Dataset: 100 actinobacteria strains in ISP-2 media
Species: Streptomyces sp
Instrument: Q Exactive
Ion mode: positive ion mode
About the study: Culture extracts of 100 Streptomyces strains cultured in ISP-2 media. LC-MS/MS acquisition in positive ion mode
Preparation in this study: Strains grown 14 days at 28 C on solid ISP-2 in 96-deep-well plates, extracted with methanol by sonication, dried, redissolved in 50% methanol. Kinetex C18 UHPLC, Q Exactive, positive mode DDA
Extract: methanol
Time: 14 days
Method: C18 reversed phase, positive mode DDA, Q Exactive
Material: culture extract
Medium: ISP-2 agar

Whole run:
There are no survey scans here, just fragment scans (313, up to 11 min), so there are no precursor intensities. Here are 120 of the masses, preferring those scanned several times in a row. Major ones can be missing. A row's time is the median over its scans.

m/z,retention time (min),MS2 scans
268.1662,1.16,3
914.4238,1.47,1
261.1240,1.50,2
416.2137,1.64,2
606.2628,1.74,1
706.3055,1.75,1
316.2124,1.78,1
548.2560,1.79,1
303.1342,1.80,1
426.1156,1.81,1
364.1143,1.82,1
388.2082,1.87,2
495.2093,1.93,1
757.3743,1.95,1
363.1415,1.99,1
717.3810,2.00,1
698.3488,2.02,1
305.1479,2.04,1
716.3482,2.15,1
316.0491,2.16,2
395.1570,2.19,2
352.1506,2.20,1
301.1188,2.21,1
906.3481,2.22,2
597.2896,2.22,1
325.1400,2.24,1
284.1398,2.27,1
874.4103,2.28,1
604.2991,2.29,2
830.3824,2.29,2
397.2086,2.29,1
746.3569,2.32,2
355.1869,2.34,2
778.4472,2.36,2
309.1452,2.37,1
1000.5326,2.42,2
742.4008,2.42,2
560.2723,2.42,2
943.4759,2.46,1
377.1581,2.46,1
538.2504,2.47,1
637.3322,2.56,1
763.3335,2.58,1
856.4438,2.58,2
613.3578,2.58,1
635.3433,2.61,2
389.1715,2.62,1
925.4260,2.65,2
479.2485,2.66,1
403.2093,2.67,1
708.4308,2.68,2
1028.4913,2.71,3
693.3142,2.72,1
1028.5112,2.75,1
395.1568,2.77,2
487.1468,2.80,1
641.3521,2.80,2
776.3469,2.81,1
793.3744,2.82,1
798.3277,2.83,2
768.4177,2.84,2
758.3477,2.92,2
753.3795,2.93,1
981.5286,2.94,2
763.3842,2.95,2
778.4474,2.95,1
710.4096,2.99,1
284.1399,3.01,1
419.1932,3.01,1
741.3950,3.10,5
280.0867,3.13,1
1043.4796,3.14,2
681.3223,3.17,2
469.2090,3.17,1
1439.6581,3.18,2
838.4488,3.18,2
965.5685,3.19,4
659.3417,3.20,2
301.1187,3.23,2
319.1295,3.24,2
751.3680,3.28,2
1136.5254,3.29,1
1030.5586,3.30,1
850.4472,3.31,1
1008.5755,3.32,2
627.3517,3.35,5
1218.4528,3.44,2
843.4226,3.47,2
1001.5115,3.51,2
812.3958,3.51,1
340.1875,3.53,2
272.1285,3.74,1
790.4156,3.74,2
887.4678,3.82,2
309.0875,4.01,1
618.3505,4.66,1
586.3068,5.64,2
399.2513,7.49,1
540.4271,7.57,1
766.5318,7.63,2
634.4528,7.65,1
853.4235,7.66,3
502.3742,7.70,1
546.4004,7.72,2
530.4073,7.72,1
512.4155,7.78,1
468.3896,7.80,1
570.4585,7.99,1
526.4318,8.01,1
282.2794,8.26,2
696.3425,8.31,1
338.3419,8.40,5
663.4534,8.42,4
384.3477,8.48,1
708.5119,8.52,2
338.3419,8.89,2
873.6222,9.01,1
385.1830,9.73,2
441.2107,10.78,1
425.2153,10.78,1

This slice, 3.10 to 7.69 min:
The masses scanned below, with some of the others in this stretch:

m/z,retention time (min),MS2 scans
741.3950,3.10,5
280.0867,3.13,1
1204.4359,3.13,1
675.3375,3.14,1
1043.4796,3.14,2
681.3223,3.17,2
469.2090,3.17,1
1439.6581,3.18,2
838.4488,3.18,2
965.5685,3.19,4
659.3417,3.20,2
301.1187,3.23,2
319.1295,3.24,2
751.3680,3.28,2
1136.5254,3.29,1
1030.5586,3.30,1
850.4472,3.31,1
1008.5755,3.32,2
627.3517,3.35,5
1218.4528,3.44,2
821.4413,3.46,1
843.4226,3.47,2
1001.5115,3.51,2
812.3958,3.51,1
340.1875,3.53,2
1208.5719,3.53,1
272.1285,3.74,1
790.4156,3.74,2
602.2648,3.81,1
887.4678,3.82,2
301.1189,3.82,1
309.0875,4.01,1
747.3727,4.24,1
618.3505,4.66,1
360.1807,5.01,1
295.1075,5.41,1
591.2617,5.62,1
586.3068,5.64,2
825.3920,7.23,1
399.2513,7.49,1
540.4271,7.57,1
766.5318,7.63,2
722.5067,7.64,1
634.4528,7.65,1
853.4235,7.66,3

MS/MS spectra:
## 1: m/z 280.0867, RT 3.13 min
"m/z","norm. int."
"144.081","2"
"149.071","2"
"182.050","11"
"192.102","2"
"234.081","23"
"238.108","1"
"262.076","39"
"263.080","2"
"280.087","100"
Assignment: Ion C11H14N5O2S+, likely [M+H]+ of C11H13N5O2S; structure open. Class: Imidazopyrimidines.
Peak assignments:
  280.087 precursor
  262.076 C11H12N5OS+ (loss of H2O)
  234.081 C10H12N5S+ (loss of CH2O2)
  182.050 C6H8N5S+ (loss of C5H6O2)
  149.071 C8H9N2O+
Ranked candidates for C11H13N5O2S [M+H]+:
  0.22 CSc1nc(NCC=C(C)C(=O)O)c2[nH]cnc2n1 (in silico)
  0.78 none of these

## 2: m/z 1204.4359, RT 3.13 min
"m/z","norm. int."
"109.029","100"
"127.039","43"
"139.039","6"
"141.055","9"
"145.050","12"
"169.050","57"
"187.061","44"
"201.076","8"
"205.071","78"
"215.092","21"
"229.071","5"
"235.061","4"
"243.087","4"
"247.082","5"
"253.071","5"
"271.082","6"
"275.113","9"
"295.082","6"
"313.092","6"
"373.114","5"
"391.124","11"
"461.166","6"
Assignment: Small ions: 141.055 C7H9O3+, 139.039 C7H7O3+, 127.039 C6H7O3+, 109.029 C6H5O2+.

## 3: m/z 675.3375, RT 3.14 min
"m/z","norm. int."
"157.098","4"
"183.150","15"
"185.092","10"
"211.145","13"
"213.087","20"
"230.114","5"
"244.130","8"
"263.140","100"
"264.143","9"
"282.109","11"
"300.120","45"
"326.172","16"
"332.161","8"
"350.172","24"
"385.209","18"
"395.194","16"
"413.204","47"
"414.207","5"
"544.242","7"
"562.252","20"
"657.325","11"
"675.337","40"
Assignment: Ion C32H47N6O10+, likely [M+H]+ of C32H46N6O10; structure open.
Peak assignments:
  675.337 precursor
  657.325 C32H45N6O9+ (loss of H2O)
  413.204 C18H29N4O7+
  395.194 C18H27N4O6+
  385.209 C17H29N4O6+
  350.172 C17H24N3O5+
  332.161 C17H22N3O4+
  326.172 C15H24N3O5+
  300.120 C12H18N3O6+
  282.109 C12H16N3O5+
  263.140 C14H19N2O3+
  244.130 C10H18N3O4+
  230.114 C9H16N3O4+
  211.145 C11H19N2O2+
  185.092 C8H13N2O3+
  183.150 C10H19N2O+
  157.098 C7H13N2O2+

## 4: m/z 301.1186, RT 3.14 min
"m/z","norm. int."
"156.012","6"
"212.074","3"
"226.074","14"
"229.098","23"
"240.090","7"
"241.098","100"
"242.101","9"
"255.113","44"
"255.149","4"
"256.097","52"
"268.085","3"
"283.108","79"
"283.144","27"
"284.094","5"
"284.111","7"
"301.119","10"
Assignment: Ion C16H17N2O4+, likely [M+H]+ of C16H16N2O4; structure open.
Peak assignments:
  301.119 precursor
  283.108 C16H15N2O3+ (loss of H2O)
  256.097 C15H14NO3+ (loss of CH3NO)
  255.113 C15H15N2O2+ (loss of CH2O2)
  241.098 C14H13N2O2+ (loss of C2H4O2)
  229.098 C13H13N2O2+ (loss of C3H4O2)
  226.074 C13H10N2O2+•
Ranked candidates for C16H16N2O4 [M+H]+:
  0.12 C=CC1=C(C)C(=CC2=NC(=O)C(CCC(=O)O)=C2C)NC1=O
  0.88 none of these

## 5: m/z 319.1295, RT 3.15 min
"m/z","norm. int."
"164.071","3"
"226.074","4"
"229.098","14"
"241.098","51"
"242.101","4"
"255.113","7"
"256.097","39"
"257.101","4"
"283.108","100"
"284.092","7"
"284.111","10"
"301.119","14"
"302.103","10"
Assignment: Ion C16H19N2O5+, likely [M+H]+ of C16H18N2O5; structure open.
Peak assignments:
  302.103 C16H16NO5+ (loss of NH3)
  301.119 C16H17N2O4+ (loss of H2O)
  284.092 C16H14NO4+ (loss of H2O + NH3)
  283.108 C16H15N2O3+ (loss of 2 H2O)
  256.097 C15H14NO3+ (loss of CH5NO2)
  255.113 C15H15N2O2+ (loss of CH2O2 + H2O)
  241.098 C14H13N2O2+ (loss of C2H6O3)
  229.098 C13H13N2O2+ (loss of C3H6O3)
Ranked candidates for C16H18N2O5 [M+H]+:
  0.19 C=CC1=C(C)C(=O)NC1(O)C=C1NC(=O)C(CCC(=O)O)=C1C
  0.08 C=CC1=C(C)C(=O)NC1=CC1(O)NC(=O)C(CCC(=O)O)=C1C
  0.06 C=CC1=C(C)C(O)(C=C2NC(=O)C(CCC(=O)O)=C2C)NC1=O
  0.67 none of these

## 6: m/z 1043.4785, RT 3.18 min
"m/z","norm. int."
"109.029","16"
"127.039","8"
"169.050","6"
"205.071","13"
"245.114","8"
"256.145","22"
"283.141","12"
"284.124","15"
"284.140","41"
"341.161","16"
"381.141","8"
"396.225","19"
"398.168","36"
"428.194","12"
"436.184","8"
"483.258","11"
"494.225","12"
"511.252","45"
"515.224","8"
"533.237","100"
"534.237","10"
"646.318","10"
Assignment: Small ions: 127.039 C6H7O3+, 109.029 C6H5O2+.

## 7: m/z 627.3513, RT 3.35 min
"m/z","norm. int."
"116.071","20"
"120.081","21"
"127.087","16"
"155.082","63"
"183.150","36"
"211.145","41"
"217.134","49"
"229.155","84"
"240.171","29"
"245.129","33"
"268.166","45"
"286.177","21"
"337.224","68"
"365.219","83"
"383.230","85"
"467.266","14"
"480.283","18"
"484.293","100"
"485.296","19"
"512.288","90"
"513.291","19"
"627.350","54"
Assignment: Ion C32H47N6O7+, likely [M+H]+ of C32H46N6O7; structure open.
Peak assignments:
  627.350 precursor
  512.288 C27H38N5O5+
  484.293 C26H38N5O4+
  480.283 C23H38N5O6+
  467.266 C26H35N4O4+
  383.230 C18H31N4O5+
  365.219 C18H29N4O4+
  337.224 C17H29N4O3+
  286.177 C13H24N3O4+
  268.166 C13H22N3O3+
  245.129 C14H17N2O2+
  240.171 C12H22N3O2+
  229.155 C11H21N2O3+
  217.134 C13H17N2O+
  211.145 C11H19N2O2+
  183.150 C10H19N2O+
  155.082 C7H11N2O2+
  127.087 C6H11N2O+
  120.081 C8H10N+
  116.071 C5H10NO2+
Ranked candidates for C32H46N6O7 [M+H]+:
  0.12 Isoleucine, L-prolyl-phenylalanyl-prolylglycyl-prolyl-, CCC(C)C(NC(=O)C1CCCN1C(=O)CNC(=O)C1CCCN1C(=O)C(Cc1ccccc1)NC(=O)C1CCCN1)C(=O)O
  0.03 CC(C)CC(NC(=O)C1CCCN1C(=O)CNC(=O)C1CCCN1C(=O)C(N)Cc1ccccc1)C(=O)N1CCCC1C(=O)O (in silico)
  0.85 none of these

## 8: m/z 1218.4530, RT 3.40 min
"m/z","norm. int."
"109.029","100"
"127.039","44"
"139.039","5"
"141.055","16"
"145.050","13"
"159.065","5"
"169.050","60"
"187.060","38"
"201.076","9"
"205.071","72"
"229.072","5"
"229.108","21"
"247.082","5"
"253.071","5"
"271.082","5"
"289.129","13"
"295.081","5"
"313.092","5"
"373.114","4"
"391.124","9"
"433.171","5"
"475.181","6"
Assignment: Small ions: 141.055 C7H9O3+, 127.039 C6H7O3+, 109.029 C6H5O2+.

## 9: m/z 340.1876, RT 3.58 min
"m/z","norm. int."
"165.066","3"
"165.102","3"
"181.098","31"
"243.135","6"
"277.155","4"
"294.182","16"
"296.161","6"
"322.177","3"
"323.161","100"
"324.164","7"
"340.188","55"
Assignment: Ion C16H26N3O5+, likely [M+H]+ of C16H25N3O5; structure open.
Peak assignments:
  340.188 precursor
  323.161 C16H23N2O5+ (loss of NH3)
  296.161 C14H22N3O4+ (loss of C2H4O)
  294.182 C15H24N3O3+ (loss of CH2O2)
  243.135 C11H19N2O4+ (loss of C5H7NO)
  181.098 C9H13N2O2+

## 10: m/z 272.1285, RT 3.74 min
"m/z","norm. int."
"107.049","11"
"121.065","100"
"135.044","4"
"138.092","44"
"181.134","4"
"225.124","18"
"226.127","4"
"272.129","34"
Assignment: Tentative composition C16H18NO3+.
Peak assignments:
  272.129 precursor
  138.092 C8H12NO+
  121.065 C8H9O+
  107.049 C7H7O+
Ranked candidates for C16H17NO3 [M+H]+:
  0.06 2-(4-hydroxyphenyl)-N-[2-(4-hydroxyphenyl)ethyl]acetamide, O=C(Cc1ccc(O)cc1)NCCc1ccc(O)cc1 (in silico)
  0.04 N-[2-(4-hydroxyphenyl)ethyl]-2-phenoxyacetamide, O=C(COc1ccccc1)NCCc1ccc(O)cc1
  0.90 none of these

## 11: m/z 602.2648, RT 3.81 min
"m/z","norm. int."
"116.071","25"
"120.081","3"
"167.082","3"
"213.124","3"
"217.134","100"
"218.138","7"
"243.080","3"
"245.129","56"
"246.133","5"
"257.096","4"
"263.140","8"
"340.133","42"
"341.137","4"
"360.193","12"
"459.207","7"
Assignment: Ion C29H40N5O7S+, likely [M+H]+ of C29H39N5O7S; structure open.
Peak assignments:
  459.207 C23H31N4O4S+
  340.133 C15H22N3O4S+
  263.140 C14H19N2O3+
  245.129 C14H17N2O2+
  217.134 C13H17N2O+
  116.071 C5H10NO2+
Ranked candidates for C29H39N5O7S [M+H]+:
  0.22 CSCCC(NC(=O)C1CCC(=O)N1)C(=O)N1CCCC1C(=O)NC(Cc1ccccc1)C(=O)N1CCCC1C(=O)O (in silico)
  0.78 none of these

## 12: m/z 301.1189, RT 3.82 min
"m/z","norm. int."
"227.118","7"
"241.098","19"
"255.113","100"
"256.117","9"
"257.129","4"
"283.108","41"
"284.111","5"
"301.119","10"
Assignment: Ion C16H17N2O4+, likely [M+H]+ of C16H16N2O4; structure open.
Peak assignments:
  301.119 precursor
  283.108 C16H15N2O3+ (loss of H2O)
  255.113 C15H15N2O2+ (loss of CH2O2)
  241.098 C14H13N2O2+ (loss of C2H4O2)
  227.118 C14H15N2O+ (loss of C2H2O3)
Ranked candidates for C16H16N2O4 [M+H]+:
  0.05 C=CC1=C(C)C(=CC2=C(C)C(=CCC(=O)O)C(=O)N2)NC1=O (in silico)
  0.05 C=CC1=C(C)C(=O)NC1=CC1=C(C)C(=CCC(=O)O)C(=O)N1 (in silico)
  0.90 none of these

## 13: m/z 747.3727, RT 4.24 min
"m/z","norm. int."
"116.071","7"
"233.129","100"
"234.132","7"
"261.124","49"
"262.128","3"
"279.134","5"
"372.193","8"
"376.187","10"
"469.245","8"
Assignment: Ion C39H51N6O9+, likely [M+H]+ of C39H50N6O9; structure open.
Peak assignments:
  376.187 C19H26N3O5+
  372.193 C20H26N3O4+
  261.124 C14H17N2O3+
  233.129 C13H17N2O2+
  116.071 C5H10NO2+

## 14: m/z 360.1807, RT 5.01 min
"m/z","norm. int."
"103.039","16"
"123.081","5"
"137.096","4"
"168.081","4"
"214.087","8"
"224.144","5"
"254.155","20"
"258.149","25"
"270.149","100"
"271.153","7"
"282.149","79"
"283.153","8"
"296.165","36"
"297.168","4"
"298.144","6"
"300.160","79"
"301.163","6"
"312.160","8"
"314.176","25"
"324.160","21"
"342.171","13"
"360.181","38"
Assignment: Ion C20H26NO5+, likely [M+H]+ of C20H25NO5; structure open.
Peak assignments:
  360.181 precursor
  342.171 C20H24NO4+ (loss of H2O)
  324.160 C20H22NO3+ (loss of 2 H2O)
  314.176 C19H24NO3+ (loss of CH2O2)
  312.160 C19H22NO3+ (loss of CH4O2)
  300.160 C18H22NO3+ (loss of C2H4O2)
  298.144 C18H20NO3+ (loss of C2H6O2)
  296.165 C19H22NO2+ (loss of CH2O2 + H2O)
  282.149 C18H20NO2+ (loss of C2H6O3)
  270.149 C17H20NO2+ (loss of C3H6O3)
  258.149 C16H20NO2+
  254.155 C17H20NO+
  224.144 C16H18N+
  214.087 C13H12NO2+
  168.081 C12H10N+
  137.096 C9H13O+
  123.081 C8H11O+
  103.039 C4H7O3+

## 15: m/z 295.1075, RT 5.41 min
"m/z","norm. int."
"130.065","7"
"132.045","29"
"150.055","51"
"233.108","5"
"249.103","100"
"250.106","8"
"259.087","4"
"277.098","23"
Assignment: Ion C17H15N2O3+, likely [M+H]+ of C17H14N2O3; structure open.
Peak assignments:
  277.098 C17H13N2O2+ (loss of H2O)
  249.103 C16H13N2O+ (loss of CH2O2)
  233.108 C16H13N2+ (loss of CH2O3)
  150.055 C8H8NO2+
  132.045 C8H6NO+
  130.065 C9H8N+
Ranked candidates for C17H14N2O3 [M+H]+:
  0.13 O=C(O)c1ccccc1NCC(=O)c1c[nH]c2ccccc12 (in silico)
  0.87 none of these

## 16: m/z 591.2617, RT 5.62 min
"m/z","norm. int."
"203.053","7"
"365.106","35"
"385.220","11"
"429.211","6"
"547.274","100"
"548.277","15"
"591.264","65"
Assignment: Ion C25H44NaO14+, likely [M+Na]+ of C25H44O14; structure open. This ion alone may not settle the call.
Peak assignments:
  591.264 precursor
  547.274 C24H44NaO12+ (loss of CO2)
  429.211 C19H34NaO9+
  203.053 C6H12NaO6+

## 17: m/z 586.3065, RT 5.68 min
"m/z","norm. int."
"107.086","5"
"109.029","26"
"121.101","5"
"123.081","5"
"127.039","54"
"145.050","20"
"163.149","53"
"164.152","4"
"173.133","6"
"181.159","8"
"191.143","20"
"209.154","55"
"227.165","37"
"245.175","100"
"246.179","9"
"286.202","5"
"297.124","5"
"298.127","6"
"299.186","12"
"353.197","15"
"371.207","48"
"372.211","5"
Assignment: Elutes with scan 16, and the two masses fit one molecule, C25H44O14, as [M+Na]+ there and [M+NH4]+ here. So this ion is probably C25H48NO14+.
Peak assignments:
  299.186 C16H27O5+
  298.127 C14H20NO6+
  286.202 C15H28NO4+
  245.175 C13H25O4+
  227.165 C13H23O3+
  209.154 C13H21O2+
  191.143 C13H19O+
  181.159 C12H21O+
  173.133 C13H17+
  163.149 C12H19+
  145.050 C6H9O4+
  127.039 C6H7O3+
  123.081 C8H11O+
  121.101 C9H13+
  109.029 C6H5O2+
  107.086 C8H11+

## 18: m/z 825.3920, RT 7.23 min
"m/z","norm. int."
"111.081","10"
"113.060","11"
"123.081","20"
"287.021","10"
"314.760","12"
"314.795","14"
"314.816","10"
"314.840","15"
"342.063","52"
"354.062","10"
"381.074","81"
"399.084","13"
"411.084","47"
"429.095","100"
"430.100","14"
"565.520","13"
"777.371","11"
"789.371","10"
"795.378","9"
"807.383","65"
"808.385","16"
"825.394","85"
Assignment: Precursor loses H2O to 807.383. Small ions: 123.081 C8H11O+, 113.060 C6H9O2+, 111.081 C7H11O+.

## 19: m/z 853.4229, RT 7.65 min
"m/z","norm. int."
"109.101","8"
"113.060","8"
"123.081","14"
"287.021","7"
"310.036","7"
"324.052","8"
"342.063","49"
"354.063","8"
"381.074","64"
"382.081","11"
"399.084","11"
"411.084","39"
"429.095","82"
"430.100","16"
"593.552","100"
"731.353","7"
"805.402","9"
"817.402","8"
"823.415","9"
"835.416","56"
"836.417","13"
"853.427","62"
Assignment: Small ions: 123.081 C8H11O+, 113.060 C6H9O2+, 109.101 C8H13+.

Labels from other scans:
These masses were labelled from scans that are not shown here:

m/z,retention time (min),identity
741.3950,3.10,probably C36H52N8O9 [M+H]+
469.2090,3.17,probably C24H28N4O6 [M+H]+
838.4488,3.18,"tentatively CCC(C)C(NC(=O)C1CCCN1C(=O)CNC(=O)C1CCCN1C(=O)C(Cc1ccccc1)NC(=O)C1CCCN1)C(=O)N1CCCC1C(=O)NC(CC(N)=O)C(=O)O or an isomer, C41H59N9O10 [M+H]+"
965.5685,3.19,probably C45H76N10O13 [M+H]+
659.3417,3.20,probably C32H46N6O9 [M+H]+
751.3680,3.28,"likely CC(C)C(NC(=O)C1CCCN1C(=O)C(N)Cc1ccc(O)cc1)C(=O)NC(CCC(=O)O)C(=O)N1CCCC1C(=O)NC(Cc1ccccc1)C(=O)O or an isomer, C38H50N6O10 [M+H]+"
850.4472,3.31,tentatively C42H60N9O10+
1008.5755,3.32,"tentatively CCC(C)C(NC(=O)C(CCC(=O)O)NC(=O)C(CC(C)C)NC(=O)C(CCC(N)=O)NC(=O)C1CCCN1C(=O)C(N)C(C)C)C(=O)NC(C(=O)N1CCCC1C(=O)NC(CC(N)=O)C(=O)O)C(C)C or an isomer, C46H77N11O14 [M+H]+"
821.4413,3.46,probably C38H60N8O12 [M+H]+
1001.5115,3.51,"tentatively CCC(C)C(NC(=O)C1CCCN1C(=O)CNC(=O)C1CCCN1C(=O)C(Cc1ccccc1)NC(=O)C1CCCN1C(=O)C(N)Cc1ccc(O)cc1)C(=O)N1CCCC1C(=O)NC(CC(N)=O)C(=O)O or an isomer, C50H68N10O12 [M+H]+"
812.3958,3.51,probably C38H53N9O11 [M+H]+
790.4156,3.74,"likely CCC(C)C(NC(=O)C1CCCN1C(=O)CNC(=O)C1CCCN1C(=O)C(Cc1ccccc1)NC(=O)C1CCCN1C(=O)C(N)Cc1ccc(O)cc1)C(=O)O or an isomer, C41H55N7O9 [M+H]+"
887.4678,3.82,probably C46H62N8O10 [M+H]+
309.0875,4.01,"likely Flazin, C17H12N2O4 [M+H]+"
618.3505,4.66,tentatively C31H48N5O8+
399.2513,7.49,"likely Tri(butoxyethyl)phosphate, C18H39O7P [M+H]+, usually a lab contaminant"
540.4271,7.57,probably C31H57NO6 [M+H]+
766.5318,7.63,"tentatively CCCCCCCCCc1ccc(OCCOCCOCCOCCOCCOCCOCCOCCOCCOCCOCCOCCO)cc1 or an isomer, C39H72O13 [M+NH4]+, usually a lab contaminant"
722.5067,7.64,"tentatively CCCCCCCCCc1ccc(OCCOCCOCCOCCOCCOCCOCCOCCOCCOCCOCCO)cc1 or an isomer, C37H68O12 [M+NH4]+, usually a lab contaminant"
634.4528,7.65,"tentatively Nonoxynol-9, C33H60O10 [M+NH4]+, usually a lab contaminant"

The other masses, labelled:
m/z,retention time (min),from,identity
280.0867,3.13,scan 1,probably C11H13N5O2S [M+H]+
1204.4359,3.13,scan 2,not assigned
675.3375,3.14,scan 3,probably C32H46N6O10 [M+H]+
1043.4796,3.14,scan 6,not assigned
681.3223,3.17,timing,probably [M+Na]+ of the molecule that gives 659.3417 (C32H46N6O9)
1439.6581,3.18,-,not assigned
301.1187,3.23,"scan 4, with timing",probably [M+H-H2O]+ of the molecule that gives 319.1295 (C16H18N2O5)
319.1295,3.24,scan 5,probably C16H18N2O5 [M+H]+
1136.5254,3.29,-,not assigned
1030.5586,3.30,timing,probably [M+Na]+ of the molecule that gives 1008.5755 (C46H77N11O14)
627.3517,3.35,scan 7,probably C32H46N6O7 [M+H]+
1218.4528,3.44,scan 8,not assigned
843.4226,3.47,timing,probably [M+Na]+ of the molecule that gives 821.4413 (C38H60N8O12)
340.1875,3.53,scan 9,probably C16H25N3O5 [M+H]+
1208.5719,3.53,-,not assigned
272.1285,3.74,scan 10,tentatively C16H18NO3+
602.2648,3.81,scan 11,probably C29H39N5O7S [M+H]+
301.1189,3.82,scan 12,probably C16H16N2O4 [M+H]+
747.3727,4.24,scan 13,probably C39H50N6O9 [M+H]+
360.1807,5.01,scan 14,probably C20H25NO5 [M+H]+
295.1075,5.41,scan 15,probably C17H14N2O3 [M+H]+
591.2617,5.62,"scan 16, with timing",probably [M+Na]+ of the molecule that gives 586.3068 (C25H44O14)
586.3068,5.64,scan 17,probably C25H44O14 [M+NH4]+
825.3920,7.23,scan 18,not assigned
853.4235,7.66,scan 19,not assigned

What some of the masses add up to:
- At 3.20 min, 2 masses probably come from one molecule, C32H46N6O9: 659.3417 [M+H]+ and 681.3223 [M+Na]+.
- At 3.24 min, 2 masses probably come from one molecule, C16H18N2O5: 319.1295 [M+H]+ and 301.1187 [M+H-H2O]+.
- At 3.32 min, 2 masses probably come from one molecule, tentatively CCC(C)C(NC(=O)C(CCC(=O)O)NC(=O)C(CC(C)C)NC(=O)C(CCC(N)=O)NC(=O)C1CCCN1C(=O)C(N)C(C)C)C(=O)NC(C(=O)N1CCCC1C(=O)NC(CC(N)=O)C(=O)O)C(C)C or an isomer (C46H77N11O14): 1008.5755 [M+H]+ and 1030.5586 [M+Na]+.
- At 3.46 min, 2 masses probably come from one molecule, C38H60N8O12: 821.4413 [M+H]+ and 843.4226 [M+Na]+.
- At 5.64 min, 2 masses probably come from one molecule, C25H44O14: 586.3068 [M+NH4]+ and 591.2617 [M+Na]+.